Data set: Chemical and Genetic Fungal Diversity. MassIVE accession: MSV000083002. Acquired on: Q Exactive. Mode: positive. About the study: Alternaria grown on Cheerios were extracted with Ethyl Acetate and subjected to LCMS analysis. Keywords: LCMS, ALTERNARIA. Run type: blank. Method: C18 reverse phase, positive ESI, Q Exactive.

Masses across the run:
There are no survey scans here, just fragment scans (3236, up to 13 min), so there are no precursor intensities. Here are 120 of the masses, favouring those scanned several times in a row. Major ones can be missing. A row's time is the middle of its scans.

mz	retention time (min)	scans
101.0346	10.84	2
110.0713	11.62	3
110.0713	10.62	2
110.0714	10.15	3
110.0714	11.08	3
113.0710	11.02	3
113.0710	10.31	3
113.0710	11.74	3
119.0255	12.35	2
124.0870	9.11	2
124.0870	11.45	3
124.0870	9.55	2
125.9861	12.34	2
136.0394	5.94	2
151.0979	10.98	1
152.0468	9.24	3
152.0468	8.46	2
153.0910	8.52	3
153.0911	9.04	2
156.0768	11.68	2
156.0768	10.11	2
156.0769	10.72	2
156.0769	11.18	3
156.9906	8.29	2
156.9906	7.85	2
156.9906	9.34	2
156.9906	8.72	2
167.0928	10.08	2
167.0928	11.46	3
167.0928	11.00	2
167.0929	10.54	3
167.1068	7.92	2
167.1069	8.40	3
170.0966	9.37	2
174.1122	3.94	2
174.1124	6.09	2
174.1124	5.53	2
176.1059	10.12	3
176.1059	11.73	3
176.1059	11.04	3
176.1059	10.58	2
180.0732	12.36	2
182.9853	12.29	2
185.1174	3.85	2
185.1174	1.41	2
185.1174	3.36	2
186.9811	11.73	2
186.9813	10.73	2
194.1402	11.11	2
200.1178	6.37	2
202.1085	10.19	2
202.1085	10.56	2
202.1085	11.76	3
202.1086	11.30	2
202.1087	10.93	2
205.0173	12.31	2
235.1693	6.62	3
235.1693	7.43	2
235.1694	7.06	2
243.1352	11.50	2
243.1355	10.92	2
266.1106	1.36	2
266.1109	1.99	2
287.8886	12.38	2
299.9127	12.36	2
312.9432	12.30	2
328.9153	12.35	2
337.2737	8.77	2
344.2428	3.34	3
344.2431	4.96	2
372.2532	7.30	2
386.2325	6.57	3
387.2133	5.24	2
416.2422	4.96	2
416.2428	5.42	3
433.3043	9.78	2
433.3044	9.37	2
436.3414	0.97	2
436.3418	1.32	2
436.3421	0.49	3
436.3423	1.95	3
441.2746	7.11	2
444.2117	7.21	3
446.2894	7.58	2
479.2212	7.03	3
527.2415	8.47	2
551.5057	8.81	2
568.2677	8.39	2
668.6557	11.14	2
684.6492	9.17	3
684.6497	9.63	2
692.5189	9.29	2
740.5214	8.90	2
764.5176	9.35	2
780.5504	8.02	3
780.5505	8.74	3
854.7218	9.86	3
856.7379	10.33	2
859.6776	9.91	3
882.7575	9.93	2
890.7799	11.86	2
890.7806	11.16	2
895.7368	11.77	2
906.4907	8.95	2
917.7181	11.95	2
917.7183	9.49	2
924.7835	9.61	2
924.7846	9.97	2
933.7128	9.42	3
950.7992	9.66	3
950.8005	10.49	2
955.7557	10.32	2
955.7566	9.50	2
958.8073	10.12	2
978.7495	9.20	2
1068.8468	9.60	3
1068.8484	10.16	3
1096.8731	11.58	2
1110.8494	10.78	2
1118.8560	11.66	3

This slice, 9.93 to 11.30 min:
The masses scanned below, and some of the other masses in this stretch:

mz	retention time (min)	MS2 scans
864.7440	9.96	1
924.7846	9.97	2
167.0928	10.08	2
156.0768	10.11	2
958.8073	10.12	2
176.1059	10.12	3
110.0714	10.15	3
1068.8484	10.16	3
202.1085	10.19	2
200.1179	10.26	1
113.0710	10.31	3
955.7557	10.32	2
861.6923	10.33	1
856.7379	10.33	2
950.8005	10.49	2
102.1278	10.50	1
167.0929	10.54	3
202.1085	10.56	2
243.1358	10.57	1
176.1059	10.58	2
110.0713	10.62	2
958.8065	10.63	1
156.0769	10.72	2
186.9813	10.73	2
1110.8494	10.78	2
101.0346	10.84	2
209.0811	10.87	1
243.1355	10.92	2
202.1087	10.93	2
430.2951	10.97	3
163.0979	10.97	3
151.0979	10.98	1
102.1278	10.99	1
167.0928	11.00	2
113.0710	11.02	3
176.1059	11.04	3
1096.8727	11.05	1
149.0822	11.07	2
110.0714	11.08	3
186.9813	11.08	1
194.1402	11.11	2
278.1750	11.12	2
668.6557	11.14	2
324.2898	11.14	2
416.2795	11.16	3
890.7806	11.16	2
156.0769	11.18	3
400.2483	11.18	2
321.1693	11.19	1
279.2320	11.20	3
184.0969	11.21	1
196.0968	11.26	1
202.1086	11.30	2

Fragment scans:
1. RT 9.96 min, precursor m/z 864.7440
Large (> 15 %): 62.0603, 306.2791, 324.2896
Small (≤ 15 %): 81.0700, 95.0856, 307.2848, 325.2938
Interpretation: Best ion formula, uncertain: C56H98NO5+. Another ion of the same compound would help confirm this.
Fragment ions: m/z 324.2896 C20H38NO2+ | m/z 306.2791 C20H36NO+ | m/z 62.0603 C2H8NO+

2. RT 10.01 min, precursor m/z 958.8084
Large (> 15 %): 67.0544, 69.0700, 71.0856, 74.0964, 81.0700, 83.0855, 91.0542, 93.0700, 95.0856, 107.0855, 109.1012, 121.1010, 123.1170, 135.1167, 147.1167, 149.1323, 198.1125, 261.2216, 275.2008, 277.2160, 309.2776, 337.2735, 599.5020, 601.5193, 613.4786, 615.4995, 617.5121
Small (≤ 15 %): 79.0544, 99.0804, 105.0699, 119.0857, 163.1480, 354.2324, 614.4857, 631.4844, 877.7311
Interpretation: Low-mass fragments fit 163.1480 C12H19+, 149.1323 C11H17+, 147.1167 C11H15+, 135.1167 C10H15+, 123.1170 C9H15+, 121.1010 C9H13+, 119.0857 C9H11+, 109.1012 C8H13+, 107.0855 C8H11+, 105.0699 C8H9+, 99.0804 C6H11O+, 95.0856 C7H11+, 93.0700 C7H9+, 91.0542 C7H7+, 83.0855 C6H11+, 81.0700 C6H9+, 79.0544 C6H7+, 74.0964 C4H12N+, 71.0856 C5H11+, 69.0700 C5H9+, 67.0544 C5H7+. Commonly read as 91.0542 (benzyl or tropylium), though other structures fit.

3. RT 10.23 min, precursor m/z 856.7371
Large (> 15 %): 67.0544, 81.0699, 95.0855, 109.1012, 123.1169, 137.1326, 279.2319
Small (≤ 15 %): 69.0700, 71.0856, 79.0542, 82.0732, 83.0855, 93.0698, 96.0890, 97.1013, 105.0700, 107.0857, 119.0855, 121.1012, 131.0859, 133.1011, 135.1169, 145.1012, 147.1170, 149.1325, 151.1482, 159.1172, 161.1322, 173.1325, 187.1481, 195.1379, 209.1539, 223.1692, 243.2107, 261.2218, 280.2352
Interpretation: Best ion formula, uncertain: C54H98NO6+.
Fragment ions: m/z 279.2319 C18H31O2+ | m/z 261.2218 C18H29O+ | m/z 243.2107 C18H27+ | m/z 223.1692 C14H23O2+ | m/z 209.1539 C13H21O2+ | m/z 195.1379 C12H19O2+ | m/z 187.1481 C14H19+ | m/z 173.1325 C13H17+ | m/z 161.1322 C12H17+ | m/z 159.1172 C12H15+ | m/z 151.1482 C11H19+ | m/z 149.1325 C11H17+ | m/z 147.1170 C11H15+ | m/z 145.1012 C11H13+ | m/z 137.1326 C10H17+ | m/z 135.1169 C10H15+ | m/z 133.1011 C10H13+ | m/z 131.0859 C10H11+ | m/z 123.1169 C9H15+ | m/z 121.1012 C9H13+ | m/z 119.0855 C9H11+ | m/z 109.1012 C8H13+ | m/z 107.0857 C8H11+ | m/z 105.0700 C8H9+ | m/z 97.1013 C7H13+ | m/z 95.0855 C7H11+ | m/z 93.0698 C7H9+ | m/z 83.0855 C6H11+ | m/z 81.0699 C6H9+ | m/z 79.0542 C6H7+ | m/z 71.0856 C5H11+ | m/z 69.0700 C5H9+ | m/z 67.0544 C5H7+

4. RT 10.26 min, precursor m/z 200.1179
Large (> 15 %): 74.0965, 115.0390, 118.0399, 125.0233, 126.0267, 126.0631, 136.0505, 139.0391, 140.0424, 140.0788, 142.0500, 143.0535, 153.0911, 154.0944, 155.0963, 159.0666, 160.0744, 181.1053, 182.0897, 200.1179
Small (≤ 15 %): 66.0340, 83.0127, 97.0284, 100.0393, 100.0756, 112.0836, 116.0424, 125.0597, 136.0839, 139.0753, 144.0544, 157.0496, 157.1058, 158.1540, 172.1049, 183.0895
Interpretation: Low-mass fragments fit 118.0399 C6H4N3+, 74.0965 C4H12N+, 66.0340 C4H4N+.

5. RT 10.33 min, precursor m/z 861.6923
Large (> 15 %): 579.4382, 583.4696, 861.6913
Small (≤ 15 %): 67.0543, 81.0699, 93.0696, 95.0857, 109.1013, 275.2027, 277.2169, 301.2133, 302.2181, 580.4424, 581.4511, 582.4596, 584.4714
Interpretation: Best ion formula, uncertain: C54H94NaO6+.
Fragment ions: m/z 861.6913 precursor | m/z 583.4696 C36H64NaO4+ | m/z 579.4382 C36H60NaO4+ | m/z 301.2133 C18H30NaO2+ | m/z 277.2169 C18H29O2+ | m/z 109.1013 C8H13+ | m/z 95.0857 C7H11+ | m/z 81.0699 C6H9+ | m/z 67.0543 C5H7+

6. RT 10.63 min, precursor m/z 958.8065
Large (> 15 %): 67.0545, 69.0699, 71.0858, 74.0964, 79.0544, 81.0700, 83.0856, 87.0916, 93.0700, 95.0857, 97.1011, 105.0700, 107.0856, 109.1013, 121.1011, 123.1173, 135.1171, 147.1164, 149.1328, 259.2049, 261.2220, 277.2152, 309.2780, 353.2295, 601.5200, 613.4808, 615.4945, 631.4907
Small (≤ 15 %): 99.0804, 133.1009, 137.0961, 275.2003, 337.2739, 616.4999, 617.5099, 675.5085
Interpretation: Low-mass fragments fit 149.1328 C11H17+, 147.1164 C11H15+, 137.0961 C9H13O+, 135.1171 C10H15+, 133.1009 C10H13+, 123.1173 C9H15+, 121.1011 C9H13+, 109.1013 C8H13+, 107.0856 C8H11+, 105.0700 C8H9+, 99.0804 C6H11O+, 97.1011 C7H13+, 95.0857 C7H11+, 93.0700 C7H9+, 87.0916 C4H11N2+, 83.0856 C6H11+, 81.0700 C6H9+, 79.0544 C6H7+, 74.0964 C4H12N+, 71.0858 C5H11+, 69.0699 C5H9+, 67.0545 C5H7+.

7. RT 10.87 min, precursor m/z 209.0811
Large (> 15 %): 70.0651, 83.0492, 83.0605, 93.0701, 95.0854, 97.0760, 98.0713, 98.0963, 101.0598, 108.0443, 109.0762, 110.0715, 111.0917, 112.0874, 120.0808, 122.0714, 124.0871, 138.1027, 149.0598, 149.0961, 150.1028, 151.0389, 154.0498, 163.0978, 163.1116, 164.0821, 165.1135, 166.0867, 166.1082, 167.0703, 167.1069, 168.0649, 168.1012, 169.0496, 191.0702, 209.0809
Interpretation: Neutral losses: H2O to 191.0702, C2H2O to 167.0703, C2H4O2 to 149.0598. Low-mass fragments fit 169.0496 C8H9O4+, 154.0498 C7H8NO3+, 149.0961 C10H13O+, 112.0874 C5H10N3+, 101.0598 C5H9O2+, 98.0713 C4H8N3+, 97.0760 C5H9N2+, 95.0854 C7H11+, 93.0701 C7H9+, 83.0605 C4H7N2+, 83.0492 C5H7O+, 70.0651 C4H8N+. Commonly read as 70.0651 (proline immonium), though other structures fit.

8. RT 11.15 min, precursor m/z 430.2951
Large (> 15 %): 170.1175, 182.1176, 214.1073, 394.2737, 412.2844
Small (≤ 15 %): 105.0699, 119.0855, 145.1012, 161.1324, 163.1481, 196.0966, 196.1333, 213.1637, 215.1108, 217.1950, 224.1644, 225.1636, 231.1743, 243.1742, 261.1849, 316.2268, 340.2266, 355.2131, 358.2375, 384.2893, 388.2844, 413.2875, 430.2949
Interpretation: C26H39NO4, [M+H]+, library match (level 2). SMILES Oc1c(C(=O)C2C3C(C)CC(C)CC3C=CC2C2(C)OC2C)c(O)n(C)c1C(C)CC.
Fragment ions: m/z 430.2949 precursor | m/z 412.2844 C26H38NO3+ (H2O lost) | m/z 394.2737 C26H36NO2+ (2 H2O lost) | m/z 388.2844 C24H38NO3+ (C2H2O lost) | m/z 384.2893 C25H38NO2+ (CH2O2 lost) | m/z 358.2375 C22H32NO3+ (*C1C=CC2CC(C)CC(C)C2C1C(=O)c1c(O)c(C(C)CC)n(C)c1O) | m/z 340.2266 C22H30NO2+ (C4H10O2 lost) | m/z 316.2268 C20H30NO2+ | m/z 261.1849 C17H25O2+ (*C(=O)C1C2C(C)CC(C)CC2C=CC1C1(C)OC1C) | m/z 243.1742 C17H23O+ | m/z 231.1743 C16H23O+ | m/z 225.1636 C17H21+ | m/z 224.1644 C13H22NO2+ | m/z 217.1950 C16H25+ | m/z 214.1073 C10H16NO4+ | m/z 213.1637 C16H21+ | m/z 196.1333 C11H18NO2+ | m/z 196.0966 C10H14NO3+ (*C(=O)c1c(O)c(C(C)CC)n(C)c1O) | m/z 182.1176 C10H16NO2+ | m/z 170.1175 C9H16NO2+ (*c1c(O)c(C(C)CC)n(C)c1O) | m/z 163.1481 C12H19+ | m/z 161.1324 C12H17+ | m/z 145.1012 C11H13+ | m/z 119.0855 C9H11+ | m/z 105.0699 C8H9+

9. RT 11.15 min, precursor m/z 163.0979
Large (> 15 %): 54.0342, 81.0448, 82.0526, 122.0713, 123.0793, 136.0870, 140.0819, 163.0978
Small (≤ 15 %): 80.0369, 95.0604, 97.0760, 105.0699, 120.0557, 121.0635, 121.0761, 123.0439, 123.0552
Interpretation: Composition C8H11N4+; not identified further.
Fragment ions: m/z 163.0978 precursor | m/z 136.0870 C7H10N3+ (HCN lost) | m/z 123.0793 C6H9N3+• | m/z 122.0713 C6H8N3+ (C2H3N lost) | m/z 121.0761 C7H9N2+ (CH2N2 lost) | m/z 120.0557 C6H6N3+ (C2H5N lost) | m/z 95.0604 C5H7N2+ (C3H4N2 lost) | m/z 81.0448 C4H5N2+ (C4H6N2 lost) | m/z 54.0342 C3H4N+

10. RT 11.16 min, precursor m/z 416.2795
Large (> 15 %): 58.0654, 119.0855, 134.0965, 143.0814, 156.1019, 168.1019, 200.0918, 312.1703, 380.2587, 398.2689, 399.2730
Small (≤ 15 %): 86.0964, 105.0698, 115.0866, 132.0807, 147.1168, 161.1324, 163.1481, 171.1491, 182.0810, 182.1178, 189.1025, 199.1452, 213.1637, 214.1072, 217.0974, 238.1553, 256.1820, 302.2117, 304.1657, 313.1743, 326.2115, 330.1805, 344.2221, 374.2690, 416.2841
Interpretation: C25H38NO4+; most likely C25H37NO4 as [M+H]+. No structure assigned.
Fragment ions: m/z 416.2841 precursor | m/z 398.2689 C25H36NO3+ (H2O lost) | m/z 380.2587 C25H34NO2+ (2 H2O lost) | m/z 374.2690 C23H36NO3+ (C2H2O lost) | m/z 344.2221 C21H30NO3+ (C4H8O lost) | m/z 326.2115 C21H28NO2+ (C4H10O2 lost) | m/z 302.2117 C19H28NO2+ | m/z 256.1820 C18H24O+• | m/z 214.1072 C10H16NO4+ | m/z 213.1637 C16H21+ | m/z 200.0918 C9H14NO4+ | m/z 182.1178 C10H16NO2+ | m/z 182.0810 C9H12NO3+ | m/z 168.1019 C9H14NO2+ | m/z 163.1481 C12H19+ | m/z 161.1324 C12H17+ | m/z 156.1019 C8H14NO2+ | m/z 147.1168 C11H15+ | m/z 134.0965 C9H12N+ | m/z 132.0807 C9H10N+ | m/z 119.0855 C9H11+ | m/z 105.0698 C8H9+ | m/z 86.0964 C5H12N+ | m/z 58.0654 C3H8N+
Possible structures for C25H37NO4 [M+H]+ (probability): 0.27 CC1CC(C)C2C(C=CC(C3(C)OC3C)C2C(=O)C2=C(O)C(C(C)C)N(C)C2=O)C1 | 0.73 something else

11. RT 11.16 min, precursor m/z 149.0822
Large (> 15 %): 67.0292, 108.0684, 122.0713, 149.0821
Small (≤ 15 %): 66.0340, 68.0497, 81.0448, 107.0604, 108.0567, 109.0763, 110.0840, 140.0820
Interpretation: Composition C7H9N4+; not identified further.
Fragment ions: m/z 149.0821 precursor | m/z 122.0713 C6H8N3+ (HCN lost) | m/z 109.0763 C6H9N2+ (CN2 lost) | m/z 108.0684 C6H8N2+• | m/z 107.0604 C6H7N2+ (CH2N2 lost) | m/z 81.0448 C4H5N2+ (C3H4N2 lost) | m/z 67.0292 C3H3N2+ (C4H6N2 lost) | m/z 66.0340 C4H4N+ (C3H5N3 lost)

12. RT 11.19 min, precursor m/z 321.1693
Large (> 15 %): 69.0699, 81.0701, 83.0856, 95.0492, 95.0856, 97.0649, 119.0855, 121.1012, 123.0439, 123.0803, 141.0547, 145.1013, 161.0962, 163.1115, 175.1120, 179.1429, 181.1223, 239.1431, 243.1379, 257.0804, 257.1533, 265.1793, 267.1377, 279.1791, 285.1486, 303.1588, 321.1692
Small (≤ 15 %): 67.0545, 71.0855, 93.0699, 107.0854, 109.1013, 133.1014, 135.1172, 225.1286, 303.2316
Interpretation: C18H25O5+; most likely C18H24O5 as [M+H]+. No structure assigned.
Fragment ions: m/z 321.1692 precursor | m/z 303.1588 C18H23O4+ (H2O lost) | m/z 285.1486 C18H21O3+ (2 H2O lost) | m/z 267.1377 C18H19O2+ (3 H2O lost) | m/z 265.1793 C16H25O3+ (C2O2 lost) | m/z 257.1533 C17H21O2+ (CH2O2 + H2O lost) | m/z 243.1379 C16H19O2+ (C2H6O3 lost) | m/z 239.1431 C17H19O+ | m/z 181.1223 C11H17O2+ | m/z 179.1429 C12H19O+ | m/z 175.1120 C12H15O+ | m/z 163.1115 C11H15O+ | m/z 161.0962 C11H13O+ | m/z 145.1013 C11H13+ | m/z 141.0547 C7H9O3+ | m/z 135.1172 C10H15+ | m/z 133.1014 C10H13+ | m/z 123.0803 C8H11O+ | m/z 123.0439 C7H7O2+ | m/z 121.1012 C9H13+ | m/z 119.0855 C9H11+ | m/z 109.1013 C8H13+ | m/z 107.0854 C8H11+ | m/z 97.0649 C6H9O+ | m/z 95.0856 C7H11+ | m/z 95.0492 C6H7O+ | m/z 93.0699 C7H9+ | m/z 83.0856 C6H11+ | m/z 81.0701 C6H9+ | m/z 71.0855 C5H11+ | m/z 69.0699 C5H9+ | m/z 67.0545 C5H7+

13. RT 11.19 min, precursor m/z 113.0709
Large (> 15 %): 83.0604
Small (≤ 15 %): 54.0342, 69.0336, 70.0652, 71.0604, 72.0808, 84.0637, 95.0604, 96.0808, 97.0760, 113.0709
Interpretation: Composition C5H9N2O+; not identified further.
Fragment ions: m/z 113.0709 precursor | m/z 95.0604 C5H7N2+ (H2O lost) | m/z 83.0604 C4H7N2+ (CH2O lost) | m/z 71.0604 C3H7N2+ (C2H2O lost) | m/z 70.0652 C4H8N+ (HNCO lost) | m/z 69.0336 C4H5O+ (CH4N2 lost) | m/z 54.0342 C3H4N+ (C2H5NO lost)

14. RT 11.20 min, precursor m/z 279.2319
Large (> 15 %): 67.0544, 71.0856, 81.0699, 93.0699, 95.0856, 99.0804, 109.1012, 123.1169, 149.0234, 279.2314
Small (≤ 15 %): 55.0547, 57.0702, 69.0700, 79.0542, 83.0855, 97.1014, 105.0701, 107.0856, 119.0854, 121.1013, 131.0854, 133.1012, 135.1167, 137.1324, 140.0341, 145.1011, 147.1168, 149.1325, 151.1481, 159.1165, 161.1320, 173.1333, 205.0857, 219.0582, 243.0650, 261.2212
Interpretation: Composition C18H31O2+; not identified further. Likely class: Fatty Acyls. Possibly formed in the source.
Fragment ions: m/z 279.2314 precursor | m/z 261.2212 C18H29O+ (H2O lost) | m/z 161.1320 C12H17+ | m/z 151.1481 C11H19+ | m/z 149.1325 C11H17+ | m/z 147.1168 C11H15+ | m/z 145.1011 C11H13+ | m/z 137.1324 C10H17+ | m/z 135.1167 C10H15+ | m/z 133.1012 C10H13+ | m/z 131.0854 C10H11+ | m/z 123.1169 C9H15+ | m/z 121.1013 C9H13+ | m/z 119.0854 C9H11+ | m/z 109.1012 C8H13+ | m/z 107.0856 C8H11+ | m/z 105.0701 C8H9+ | m/z 99.0804 C6H11O+ | m/z 97.1014 C7H13+ | m/z 95.0856 C7H11+ | m/z 93.0699 C7H9+ | m/z 83.0855 C6H11+ | m/z 81.0699 C6H9+ | m/z 79.0542 C6H7+ | m/z 71.0856 C5H11+ | m/z 69.0700 C5H9+ | m/z 67.0544 C5H7+ | m/z 57.0702 C4H9+ | m/z 55.0547 C4H7+

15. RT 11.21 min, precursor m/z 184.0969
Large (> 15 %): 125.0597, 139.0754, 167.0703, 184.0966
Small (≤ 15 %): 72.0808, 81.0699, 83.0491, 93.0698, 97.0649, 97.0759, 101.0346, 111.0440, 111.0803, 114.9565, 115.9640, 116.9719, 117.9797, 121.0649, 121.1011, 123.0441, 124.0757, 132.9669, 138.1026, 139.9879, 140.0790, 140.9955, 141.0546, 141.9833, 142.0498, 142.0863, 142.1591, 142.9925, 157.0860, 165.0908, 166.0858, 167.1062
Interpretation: Composition C9H14NO3+; not identified further.
Fragment ions: m/z 184.0966 precursor | m/z 167.0703 C9H11O3+ (NH3 lost) | m/z 166.0858 C9H12NO2+ (H2O lost) | m/z 157.0860 C8H13O3+ (HCN lost) | m/z 142.0863 C7H12NO2+ (C2H2O lost) | m/z 142.0498 C6H8NO3+ (C3H6 lost) | m/z 141.0546 C7H9O3+ (C2H5N lost) | m/z 139.0754 C8H11O2+ (CH3NO lost) | m/z 125.0597 C7H9O2+ (C2H5NO lost) | m/z 124.0757 C7H10NO+ (C2H4O2 lost) | m/z 123.0441 C7H7O2+ (C2H7NO lost) | m/z 121.0649 C8H9O+ (CH5NO2 lost) | m/z 111.0803 C7H11O+ (C2H3NO2 lost) | m/z 111.0440 C6H7O2+ (C3H7NO lost) | m/z 97.0649 C6H9O+ (C3H5NO2 lost) | m/z 93.0698 C7H9+ (C2H5NO3 lost) | m/z 83.0491 C5H7O+ | m/z 81.0699 C6H9+ | m/z 72.0808 C4H10N+
Possible structures for C9H13NO3 [M+H]+ (probability): 0.10 3-Aipta, CC(=O)C1=C(O)C(C(C)C)NC1=O | 0.90 something else

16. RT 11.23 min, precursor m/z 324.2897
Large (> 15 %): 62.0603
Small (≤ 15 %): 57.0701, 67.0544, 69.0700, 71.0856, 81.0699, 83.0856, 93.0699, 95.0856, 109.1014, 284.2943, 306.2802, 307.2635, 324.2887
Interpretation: [M+H]+ of NAE 18:2, C20H37NO2.
Fragment ions: m/z 324.2887 precursor | m/z 306.2802 C20H36NO+ (H2O lost) | m/z 109.1014 C8H13+ | m/z 95.0856 C7H11+ | m/z 83.0856 C6H11+ | m/z 81.0699 C6H9+ | m/z 69.0700 C5H9+ | m/z 67.0544 C5H7+ | m/z 62.0603 C2H8NO+

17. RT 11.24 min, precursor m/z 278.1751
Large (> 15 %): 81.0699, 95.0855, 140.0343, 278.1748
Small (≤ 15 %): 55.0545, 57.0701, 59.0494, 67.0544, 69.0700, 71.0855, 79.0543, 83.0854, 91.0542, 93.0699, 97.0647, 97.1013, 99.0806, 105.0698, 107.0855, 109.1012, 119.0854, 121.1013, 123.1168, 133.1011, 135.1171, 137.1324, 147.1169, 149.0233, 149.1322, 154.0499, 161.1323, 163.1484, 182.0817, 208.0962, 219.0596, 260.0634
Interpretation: C16H24NO3+; most likely C16H23NO3 as [M+H]+. No structure assigned.
Fragment ions: m/z 278.1748 precursor | m/z 208.0962 C11H14NO3+ (C5H10 lost) | m/z 182.0817 C9H12NO3+ (C7H12 lost) | m/z 163.1484 C12H19+ | m/z 161.1323 C12H17+ | m/z 154.0499 C7H8NO3+ | m/z 149.1322 C11H17+ | m/z 149.0233 C8H5O3+ | m/z 147.1169 C11H15+ | m/z 140.0343 C6H6NO3+ | m/z 137.1324 C10H17+ | m/z 135.1171 C10H15+ | m/z 133.1011 C10H13+ | m/z 123.1168 C9H15+ | m/z 121.1013 C9H13+ | m/z 119.0854 C9H11+ | m/z 109.1012 C8H13+ | m/z 107.0855 C8H11+ | m/z 105.0698 C8H9+ | m/z 99.0806 C6H11O+ | m/z 97.1013 C7H13+ | m/z 97.0647 C6H9O+ | m/z 95.0855 C7H11+ | m/z 93.0699 C7H9+ | m/z 91.0542 C7H7+ | m/z 83.0854 C6H11+ | m/z 81.0699 C6H9+ | m/z 79.0543 C6H7+ | m/z 71.0855 C5H11+ | m/z 69.0700 C5H9+ | m/z 67.0544 C5H7+ | m/z 59.0494 C3H7O+ | m/z 57.0701 C4H9+ | m/z 55.0545 C4H7+
Possible structures for C16H23NO3 [M+H]+ (probability): 0.18 Cordypyridone B, C=CC1(C)CC(C)CC(C)C1c1c(O)ccn(O)c1=O | 0.08 CC1CC(C)C2c3c(ccn(O)c3=O)OC(C)C2(C)C1 | 0.04 Asperpyridone A, COn1ccc2c(c1=O)C1C(C)CC(C)CC1C(C)O2 | 0.04 Hypocrellutin A, CC1CC(C)C2c3c(ccn(O)c3=O)OC(C)(C1)C2C | 0.03 Methyl pyridoxatin, C=CC1CC(C)CC(C)C1c1c(O)ccn(OC)c1=O | 0.63 something else

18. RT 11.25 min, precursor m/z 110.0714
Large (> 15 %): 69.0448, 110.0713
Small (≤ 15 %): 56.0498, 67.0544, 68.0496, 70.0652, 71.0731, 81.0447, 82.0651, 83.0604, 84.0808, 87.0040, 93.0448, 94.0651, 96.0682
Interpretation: Composition C5H8N3+; not identified further.
Fragment ions: m/z 110.0713 precursor | m/z 93.0448 C5H5N2+ (NH3 lost) | m/z 83.0604 C4H7N2+ (HCN lost) | m/z 81.0447 C4H5N2+ (CH3N lost) | m/z 70.0652 C4H8N+ (CN2 lost) | m/z 69.0448 C3H5N2+ (C2H3N lost) | m/z 68.0496 C4H6N+ (CH2N2 lost) | m/z 56.0498 C3H6N+ (C2H2N2 lost)

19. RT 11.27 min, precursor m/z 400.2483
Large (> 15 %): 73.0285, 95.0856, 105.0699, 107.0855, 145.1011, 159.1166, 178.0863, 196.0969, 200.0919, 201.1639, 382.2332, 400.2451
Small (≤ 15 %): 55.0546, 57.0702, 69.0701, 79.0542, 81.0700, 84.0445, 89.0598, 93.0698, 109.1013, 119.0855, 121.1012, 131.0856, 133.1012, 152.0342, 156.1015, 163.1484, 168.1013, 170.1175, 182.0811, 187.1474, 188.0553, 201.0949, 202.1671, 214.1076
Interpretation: C24H34NO4+; most likely C24H33NO4 as [M+H]+. No structure assigned.
Fragment ions: m/z 400.2451 precursor | m/z 214.1076 C10H16NO4+ | m/z 201.1639 C15H21+ | m/z 200.0919 C9H14NO4+ | m/z 196.0969 C10H14NO3+ | m/z 187.1474 C14H19+ | m/z 182.0811 C9H12NO3+ | m/z 178.0863 C10H12NO2+ | m/z 170.1175 C9H16NO2+ | m/z 168.1013 C9H14NO2+ | m/z 163.1484 C12H19+ | m/z 159.1166 C12H15+ | m/z 156.1015 C8H14NO2+ | m/z 152.0342 C7H6NO3+ | m/z 145.1011 C11H13+ | m/z 133.1012 C10H13+ | m/z 131.0856 C10H11+ | m/z 121.1012 C9H13+ | m/z 119.0855 C9H11+ | m/z 109.1013 C8H13+ | m/z 107.0855 C8H11+ | m/z 105.0699 C8H9+ | m/z 95.0856 C7H11+ | m/z 93.0698 C7H9+ | m/z 84.0445 C4H6NO+ | m/z 81.0700 C6H9+ | m/z 79.0542 C6H7+ | m/z 73.0285 C3H5O2+ | m/z 69.0701 C5H9+ | m/z 57.0702 C4H9+ | m/z 55.0546 C4H7+
Possible structures for C24H33NO4 [M+H]+ (probability): 0.17 CC=CC=CC1C=CC2CC(C)CCC2C1(C)C(=O)C1C(=O)NC(C(C)O)C1=O | 0.07 CC=CC=CC1C=CC2CC(C)CCC2C1(C)C(=O)C1=C(O)C(CO)N(C)C1=O (in silico) | 0.76 something else

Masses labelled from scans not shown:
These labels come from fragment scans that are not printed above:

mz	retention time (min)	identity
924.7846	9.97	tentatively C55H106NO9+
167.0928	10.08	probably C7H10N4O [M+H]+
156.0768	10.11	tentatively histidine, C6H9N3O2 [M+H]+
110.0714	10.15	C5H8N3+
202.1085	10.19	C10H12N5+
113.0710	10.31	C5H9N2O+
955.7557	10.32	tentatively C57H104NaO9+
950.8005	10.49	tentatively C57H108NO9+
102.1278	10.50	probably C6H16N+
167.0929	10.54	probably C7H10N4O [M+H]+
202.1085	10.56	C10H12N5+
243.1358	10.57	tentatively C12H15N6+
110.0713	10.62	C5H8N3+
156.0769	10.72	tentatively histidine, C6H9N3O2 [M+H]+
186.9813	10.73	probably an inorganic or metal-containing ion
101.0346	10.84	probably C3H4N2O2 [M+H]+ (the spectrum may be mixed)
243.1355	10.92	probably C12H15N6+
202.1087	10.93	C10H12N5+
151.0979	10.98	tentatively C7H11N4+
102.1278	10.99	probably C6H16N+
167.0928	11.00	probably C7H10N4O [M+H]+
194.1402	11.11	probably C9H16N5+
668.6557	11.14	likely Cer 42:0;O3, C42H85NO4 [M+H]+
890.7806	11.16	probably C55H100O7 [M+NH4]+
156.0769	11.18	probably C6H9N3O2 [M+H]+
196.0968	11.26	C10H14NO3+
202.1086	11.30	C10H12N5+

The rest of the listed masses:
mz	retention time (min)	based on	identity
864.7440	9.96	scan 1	tentatively C56H98NO5+
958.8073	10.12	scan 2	unknown
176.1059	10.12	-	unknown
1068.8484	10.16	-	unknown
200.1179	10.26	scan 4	unknown
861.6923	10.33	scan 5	tentatively C54H94NaO6+
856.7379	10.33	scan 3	tentatively C54H98NO6+
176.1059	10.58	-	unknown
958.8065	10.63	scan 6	unknown
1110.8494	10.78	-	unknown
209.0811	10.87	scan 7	unknown
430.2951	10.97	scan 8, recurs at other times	putatively CCC(C)c1c(O)c(C(=O)C2C3C(C)CC(C)CC3C=CC2C2(C)OC2C)c(O)n1C, C26H39NO4 [M+H]+ (perhaps background, or a peak's tail)
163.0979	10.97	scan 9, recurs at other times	C8H11N4+ (perhaps background, or a peak's tail)
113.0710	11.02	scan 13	C5H9N2O+
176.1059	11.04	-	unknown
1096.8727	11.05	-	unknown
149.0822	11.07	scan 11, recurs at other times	C7H9N4+ (perhaps background, or a peak's tail)
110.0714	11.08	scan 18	C5H8N3+
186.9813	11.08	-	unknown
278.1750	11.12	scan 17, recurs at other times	probably C16H23NO3 [M+H]+ (perhaps background, or a peak's tail)
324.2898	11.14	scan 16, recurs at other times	NAE 18:2, C20H37NO2 [M+H]+ (perhaps background, or a peak's tail)
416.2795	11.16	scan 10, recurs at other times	probably C25H37NO4 [M+H]+ (perhaps background, or a peak's tail)
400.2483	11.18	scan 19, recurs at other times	probably C24H33NO4 [M+H]+ (perhaps background, or a peak's tail)
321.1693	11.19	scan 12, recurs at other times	probably C18H24O5 [M+H]+ (perhaps background, or a peak's tail)
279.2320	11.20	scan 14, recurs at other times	C18H31O2+ (perhaps background, or a peak's tail)
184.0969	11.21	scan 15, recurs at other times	C9H14NO3+ (perhaps background, or a peak's tail)